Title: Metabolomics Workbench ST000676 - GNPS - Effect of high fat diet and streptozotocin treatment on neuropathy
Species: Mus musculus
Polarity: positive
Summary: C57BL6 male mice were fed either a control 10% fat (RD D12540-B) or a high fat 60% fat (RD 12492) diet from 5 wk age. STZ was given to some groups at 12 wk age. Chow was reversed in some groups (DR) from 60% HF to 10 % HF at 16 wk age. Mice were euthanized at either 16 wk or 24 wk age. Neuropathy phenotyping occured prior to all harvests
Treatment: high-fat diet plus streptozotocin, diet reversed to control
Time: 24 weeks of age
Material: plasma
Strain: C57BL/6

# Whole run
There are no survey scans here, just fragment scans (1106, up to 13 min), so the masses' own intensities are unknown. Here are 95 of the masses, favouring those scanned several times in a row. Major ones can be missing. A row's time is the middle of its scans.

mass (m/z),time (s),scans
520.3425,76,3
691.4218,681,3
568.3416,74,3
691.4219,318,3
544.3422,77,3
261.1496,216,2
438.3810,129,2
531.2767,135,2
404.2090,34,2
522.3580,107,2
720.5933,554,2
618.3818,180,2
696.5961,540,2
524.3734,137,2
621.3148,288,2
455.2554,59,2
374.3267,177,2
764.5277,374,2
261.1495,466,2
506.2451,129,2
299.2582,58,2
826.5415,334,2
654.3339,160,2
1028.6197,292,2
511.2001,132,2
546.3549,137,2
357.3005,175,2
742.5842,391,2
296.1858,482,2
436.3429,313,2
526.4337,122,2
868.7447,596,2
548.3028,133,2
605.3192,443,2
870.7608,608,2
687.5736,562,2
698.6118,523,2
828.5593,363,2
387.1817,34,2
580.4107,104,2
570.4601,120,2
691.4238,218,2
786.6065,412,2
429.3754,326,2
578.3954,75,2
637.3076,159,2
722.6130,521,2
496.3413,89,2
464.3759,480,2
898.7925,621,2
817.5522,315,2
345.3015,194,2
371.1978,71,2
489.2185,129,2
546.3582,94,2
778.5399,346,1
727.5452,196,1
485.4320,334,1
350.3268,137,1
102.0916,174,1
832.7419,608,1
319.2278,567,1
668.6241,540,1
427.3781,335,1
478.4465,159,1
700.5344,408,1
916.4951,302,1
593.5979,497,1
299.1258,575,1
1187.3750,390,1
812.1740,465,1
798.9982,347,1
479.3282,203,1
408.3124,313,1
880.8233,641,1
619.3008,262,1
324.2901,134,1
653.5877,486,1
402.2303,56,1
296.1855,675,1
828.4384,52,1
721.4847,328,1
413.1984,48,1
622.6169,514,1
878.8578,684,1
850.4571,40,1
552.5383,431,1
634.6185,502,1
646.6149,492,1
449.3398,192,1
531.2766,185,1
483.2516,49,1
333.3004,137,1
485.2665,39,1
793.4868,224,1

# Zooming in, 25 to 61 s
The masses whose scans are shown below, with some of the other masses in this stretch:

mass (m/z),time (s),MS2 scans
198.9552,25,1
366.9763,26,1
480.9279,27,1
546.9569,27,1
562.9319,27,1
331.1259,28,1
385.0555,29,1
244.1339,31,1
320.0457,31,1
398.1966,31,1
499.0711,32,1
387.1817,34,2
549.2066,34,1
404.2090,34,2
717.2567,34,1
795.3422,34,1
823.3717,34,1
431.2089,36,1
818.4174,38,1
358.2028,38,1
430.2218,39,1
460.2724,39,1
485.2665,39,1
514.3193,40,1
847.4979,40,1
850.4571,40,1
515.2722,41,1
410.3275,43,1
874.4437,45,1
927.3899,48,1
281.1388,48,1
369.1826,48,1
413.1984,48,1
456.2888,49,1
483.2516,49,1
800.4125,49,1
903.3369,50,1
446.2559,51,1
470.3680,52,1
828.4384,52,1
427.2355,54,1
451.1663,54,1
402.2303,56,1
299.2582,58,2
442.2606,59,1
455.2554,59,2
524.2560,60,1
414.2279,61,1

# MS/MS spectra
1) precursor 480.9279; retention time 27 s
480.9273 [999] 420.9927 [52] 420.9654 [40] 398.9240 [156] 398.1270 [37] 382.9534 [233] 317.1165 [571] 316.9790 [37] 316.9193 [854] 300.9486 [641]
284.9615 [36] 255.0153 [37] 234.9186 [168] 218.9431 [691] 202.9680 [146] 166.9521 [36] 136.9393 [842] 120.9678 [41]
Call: Likely inorganic or metal-containing ion. Estimated probability 0.80.

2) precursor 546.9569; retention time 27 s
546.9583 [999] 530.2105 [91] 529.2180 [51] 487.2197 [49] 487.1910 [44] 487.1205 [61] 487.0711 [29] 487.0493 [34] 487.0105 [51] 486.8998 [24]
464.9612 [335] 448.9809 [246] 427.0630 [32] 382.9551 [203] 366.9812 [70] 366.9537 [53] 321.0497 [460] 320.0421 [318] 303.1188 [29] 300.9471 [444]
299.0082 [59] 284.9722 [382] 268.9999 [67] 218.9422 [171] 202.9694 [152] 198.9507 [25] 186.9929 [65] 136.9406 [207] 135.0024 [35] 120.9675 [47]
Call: Likely inorganic or metal-containing ion. Estimated probability 0.80.

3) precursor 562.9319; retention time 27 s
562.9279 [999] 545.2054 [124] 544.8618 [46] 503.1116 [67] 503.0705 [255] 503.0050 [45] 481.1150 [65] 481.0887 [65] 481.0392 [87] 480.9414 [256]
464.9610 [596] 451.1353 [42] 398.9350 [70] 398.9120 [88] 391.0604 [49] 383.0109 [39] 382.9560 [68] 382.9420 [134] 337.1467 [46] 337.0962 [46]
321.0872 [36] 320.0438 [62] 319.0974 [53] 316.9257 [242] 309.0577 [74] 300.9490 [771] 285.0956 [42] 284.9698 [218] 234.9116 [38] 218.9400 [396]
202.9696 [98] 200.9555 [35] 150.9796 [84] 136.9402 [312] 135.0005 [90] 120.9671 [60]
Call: Likely inorganic or metal-containing ion. This scan alone may not settle the call. Estimated probability 0.78.

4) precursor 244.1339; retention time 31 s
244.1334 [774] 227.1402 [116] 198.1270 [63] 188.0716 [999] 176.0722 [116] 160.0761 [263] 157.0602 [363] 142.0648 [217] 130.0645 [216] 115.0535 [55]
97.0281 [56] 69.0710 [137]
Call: Likely formula C15H17NO2 ([M+H]+, ion C15H18NO2+). Estimated probability 0.84. Likely class: Indoles and derivatives.
Peak assignments: 69.0710 = C5H9+; 97.0281 = C5H5O2+; 115.0535 = C9H7+; 130.0645 = C9H8N+; 142.0648 = C10H8N+; 160.0761 = C10H10NO+ (C5H8O lost); 188.0716 = C11H10NO2+ (C4H8 lost); 198.1270 = C14H16N+ (CH2O2 lost); 244.1334 = precursor

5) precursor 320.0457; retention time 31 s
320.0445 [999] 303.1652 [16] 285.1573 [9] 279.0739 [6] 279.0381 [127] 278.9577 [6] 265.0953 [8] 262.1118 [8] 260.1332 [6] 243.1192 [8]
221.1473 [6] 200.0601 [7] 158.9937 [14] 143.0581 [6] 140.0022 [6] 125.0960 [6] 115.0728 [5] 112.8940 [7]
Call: Ranked ion formulas (unconfirmed): C11H14NO8S+ 0.09. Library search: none.

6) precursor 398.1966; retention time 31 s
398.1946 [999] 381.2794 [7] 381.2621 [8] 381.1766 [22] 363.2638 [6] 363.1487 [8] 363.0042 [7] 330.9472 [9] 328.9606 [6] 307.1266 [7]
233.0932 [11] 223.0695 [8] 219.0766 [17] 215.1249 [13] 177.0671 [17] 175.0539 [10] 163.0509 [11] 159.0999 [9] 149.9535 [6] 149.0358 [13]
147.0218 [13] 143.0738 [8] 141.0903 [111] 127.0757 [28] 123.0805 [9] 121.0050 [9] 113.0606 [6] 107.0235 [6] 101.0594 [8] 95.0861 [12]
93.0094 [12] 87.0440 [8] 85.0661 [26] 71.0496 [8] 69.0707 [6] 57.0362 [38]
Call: Tentative composition C21H29NNaO5+. Another ion of the same compound would help confirm this. Estimated probability 0.88.
Peak assignments: 69.0707 = C5H9+; 71.0496 = C4H7O+; 87.0440 = C4H7O2+; 95.0861 = C7H11+; 101.0594 = C5H9O2+; 113.0606 = C6H9O2+; 123.0805 = C8H11O+; 127.0757 = C7H11O2+; 141.0903 = C8H13O2+; 159.0999 = C8H15O3+; 215.1249 = C9H20NaO4+; 219.0766 = C14H12NaO+; 233.0932 = C15H14NaO+; 398.1946 = precursor

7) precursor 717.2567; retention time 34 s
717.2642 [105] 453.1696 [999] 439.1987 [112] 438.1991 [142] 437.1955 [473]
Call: Ranked ion formulas (unconfirmed): C32H46O16P+ 0.13. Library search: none.

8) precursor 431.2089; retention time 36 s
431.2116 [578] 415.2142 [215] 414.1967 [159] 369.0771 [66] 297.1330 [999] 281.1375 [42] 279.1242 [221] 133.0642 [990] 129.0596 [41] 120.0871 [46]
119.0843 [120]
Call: Ranked ion formulas (unconfirmed): C24H31O7+ 0.74. Top candidate: [M+H]+ of C24H30O7. If C24H31O7+: peaks explained: 297.1330 C15H21O6+, 281.1375 C15H21O5+, 279.1242 C15H19O5+, 133.0642 C9H9O+, 119.0843 C9H11+. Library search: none.

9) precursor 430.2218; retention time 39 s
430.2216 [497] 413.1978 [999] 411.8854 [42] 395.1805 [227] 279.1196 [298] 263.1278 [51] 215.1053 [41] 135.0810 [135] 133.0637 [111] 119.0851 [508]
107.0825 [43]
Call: Likely formula C24H28O6 ([M+NH4]+, ion C24H32NO6+). This scan alone may not settle the call. Estimated probability 0.88.
Peak assignments: 119.0851 = C9H11+; 133.0637 = C9H9O+; 135.0810 = C9H11O+; 215.1053 = C14H15O2+; 263.1278 = C15H19O4+; 413.1978 = C24H29O6+ (NH3 lost); 430.2216 = precursor

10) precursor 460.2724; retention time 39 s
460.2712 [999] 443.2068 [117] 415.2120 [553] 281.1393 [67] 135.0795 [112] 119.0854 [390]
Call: Tentative composition C26H38NO6+. Estimated probability 0.59.
Peak assignments: 119.0854 = C9H11+; 135.0795 = C9H11O+; 281.1393 = C15H21O5+; 415.2120 = C24H31O6+ (C2H7N lost); 460.2712 = precursor

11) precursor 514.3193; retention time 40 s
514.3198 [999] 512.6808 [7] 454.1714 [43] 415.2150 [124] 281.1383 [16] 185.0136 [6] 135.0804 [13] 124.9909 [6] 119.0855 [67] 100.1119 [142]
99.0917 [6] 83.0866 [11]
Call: By mass alone: 119.0855 C9H11+, 100.1119 C6H14N+, 83.0866 C6H11+. Ranked ion formulas (unconfirmed): C27H48NO6S+ 0.09. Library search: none.

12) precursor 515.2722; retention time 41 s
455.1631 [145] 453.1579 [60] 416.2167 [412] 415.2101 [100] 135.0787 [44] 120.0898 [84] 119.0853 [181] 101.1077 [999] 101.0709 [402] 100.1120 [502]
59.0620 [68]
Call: By mass alone: 119.0853 C9H11+, 101.1077 C5H13N2+, 101.0709 C4H9N2O+, 100.1120 C6H14N+. No confident formula. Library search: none.

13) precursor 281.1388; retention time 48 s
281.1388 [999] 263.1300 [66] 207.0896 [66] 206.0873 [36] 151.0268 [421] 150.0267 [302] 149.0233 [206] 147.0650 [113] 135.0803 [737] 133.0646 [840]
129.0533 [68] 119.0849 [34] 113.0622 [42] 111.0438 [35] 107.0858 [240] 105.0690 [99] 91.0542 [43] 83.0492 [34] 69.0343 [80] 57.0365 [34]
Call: Likely formula C15H20O5 ([M+H]+, ion C15H21O5+). Estimated probability 0.74.
Peak assignments: 69.0343 = C4H5O+; 83.0492 = C5H7O+; 91.0542 = C7H7+; 105.0690 = C8H9+; 107.0858 = C8H11+; 111.0438 = C6H7O2+; 119.0849 = C9H11+; 129.0533 = C6H9O3+; 133.0646 = C9H9O+; 135.0803 = C9H11O+; 147.0650 = C6H11O4+; 149.0233 = C8H5O3+; 281.1388 = precursor

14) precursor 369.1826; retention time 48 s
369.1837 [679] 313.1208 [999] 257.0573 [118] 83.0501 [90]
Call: Tentative composition C21H25N2O4+. This scan alone may not settle the call.

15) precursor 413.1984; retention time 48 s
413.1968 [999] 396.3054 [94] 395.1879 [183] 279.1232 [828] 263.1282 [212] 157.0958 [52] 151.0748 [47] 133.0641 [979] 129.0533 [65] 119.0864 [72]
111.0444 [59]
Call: Likely formula C24H28O6 ([M+H]+, ion C24H29O6+). Estimated probability 0.88.
Peak assignments: 111.0444 = C6H7O2+; 119.0864 = C9H11+; 129.0533 = C6H9O3+; 133.0641 = C9H9O+; 151.0748 = C9H11O2+; 263.1282 = C15H19O4+; 279.1232 = C15H19O5+; 395.1879 = C24H27O5+ (H2O lost); 413.1968 = precursor

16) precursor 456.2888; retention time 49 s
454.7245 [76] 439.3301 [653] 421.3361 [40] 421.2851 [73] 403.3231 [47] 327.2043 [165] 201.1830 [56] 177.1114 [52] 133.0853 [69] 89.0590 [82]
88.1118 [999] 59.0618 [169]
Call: By mass alone: 89.0590 C4H9O2+, 88.1118 C5H14N+. No confident formula. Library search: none.

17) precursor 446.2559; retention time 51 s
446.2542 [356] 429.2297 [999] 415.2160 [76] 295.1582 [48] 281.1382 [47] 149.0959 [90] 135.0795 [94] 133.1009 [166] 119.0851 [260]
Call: Ranked ion formulas (unconfirmed): C25H36NO6+ 0.70; C22H40NO6S+ 0.11. Top candidate: [M+NH4]+ of C25H32O6. If C25H36NO6+: fragment formulas: 429.2297 C25H33O6+, 281.1382 C15H21O5+, 149.0959 C10H13O+, 135.0795 C9H11O+, 133.1009 C10H13+, 119.0851 C9H11+. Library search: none.

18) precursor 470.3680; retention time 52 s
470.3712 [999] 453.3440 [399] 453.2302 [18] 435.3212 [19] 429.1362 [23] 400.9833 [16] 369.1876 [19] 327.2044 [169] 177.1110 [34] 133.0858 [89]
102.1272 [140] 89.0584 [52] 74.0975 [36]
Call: Tentative composition C23H52NO8+. Estimated probability 0.77.
Peak assignments: 89.0584 = C4H9O2+; 133.0858 = C6H13O3+; 177.1110 = C8H17O4+; 453.3440 = C23H49O8+ (NH3 lost); 470.3712 = precursor

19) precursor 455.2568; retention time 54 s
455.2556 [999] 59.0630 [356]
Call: Tentative composition C26H35N2O5+. Another ion of the same compound would help confirm this.

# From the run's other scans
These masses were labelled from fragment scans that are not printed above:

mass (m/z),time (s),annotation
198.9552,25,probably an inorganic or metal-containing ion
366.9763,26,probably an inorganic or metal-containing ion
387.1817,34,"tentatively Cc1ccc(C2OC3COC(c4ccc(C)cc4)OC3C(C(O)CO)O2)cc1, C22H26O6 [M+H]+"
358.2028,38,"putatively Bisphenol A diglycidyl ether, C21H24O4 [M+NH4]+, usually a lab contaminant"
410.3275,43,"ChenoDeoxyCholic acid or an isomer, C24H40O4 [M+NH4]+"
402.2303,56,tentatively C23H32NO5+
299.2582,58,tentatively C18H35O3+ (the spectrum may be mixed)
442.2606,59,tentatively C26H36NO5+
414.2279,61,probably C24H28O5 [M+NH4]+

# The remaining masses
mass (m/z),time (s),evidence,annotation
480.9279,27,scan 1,probably an inorganic or metal-containing ion
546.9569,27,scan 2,probably an inorganic or metal-containing ion
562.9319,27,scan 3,probably an inorganic or metal-containing ion
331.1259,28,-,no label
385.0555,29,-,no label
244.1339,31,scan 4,probably C15H17NO2 [M+H]+
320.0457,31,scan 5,no label
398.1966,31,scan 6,tentatively C21H29NNaO5+
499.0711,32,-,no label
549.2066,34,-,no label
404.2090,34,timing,probably [M+NH4]+ of the molecule that gives 387.1817 (C22H26O6)
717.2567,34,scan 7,no label
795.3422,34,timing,probably [2M+Na]+ of the molecule that gives 387.1817 (C22H26O6)
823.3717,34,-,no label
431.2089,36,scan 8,no label
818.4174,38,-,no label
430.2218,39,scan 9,probably C24H28O6 [M+NH4]+
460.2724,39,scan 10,tentatively C26H38NO6+
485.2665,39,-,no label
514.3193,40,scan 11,no label
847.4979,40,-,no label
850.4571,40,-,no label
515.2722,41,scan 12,no label
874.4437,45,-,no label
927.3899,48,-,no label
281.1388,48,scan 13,probably C15H20O5 [M+H]+
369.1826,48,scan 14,tentatively C21H25N2O4+
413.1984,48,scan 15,probably C24H28O6 [M+H]+
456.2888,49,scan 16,no label
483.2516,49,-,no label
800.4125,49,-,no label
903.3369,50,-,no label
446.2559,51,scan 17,no label
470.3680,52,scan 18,tentatively C23H52NO8+
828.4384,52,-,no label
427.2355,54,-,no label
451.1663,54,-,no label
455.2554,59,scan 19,tentatively C26H35N2O5+
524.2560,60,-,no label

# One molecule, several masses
- At 34 s, 3 masses probably come from one molecule, tentatively Cc1ccc(C2OC3COC(c4ccc(C)cc4)OC3C(C(O)CO)O2)cc1 (C22H26O6): 387.1817 [M+H]+, 404.2090 [M+NH4]+ and 795.3422 [2M+Na]+.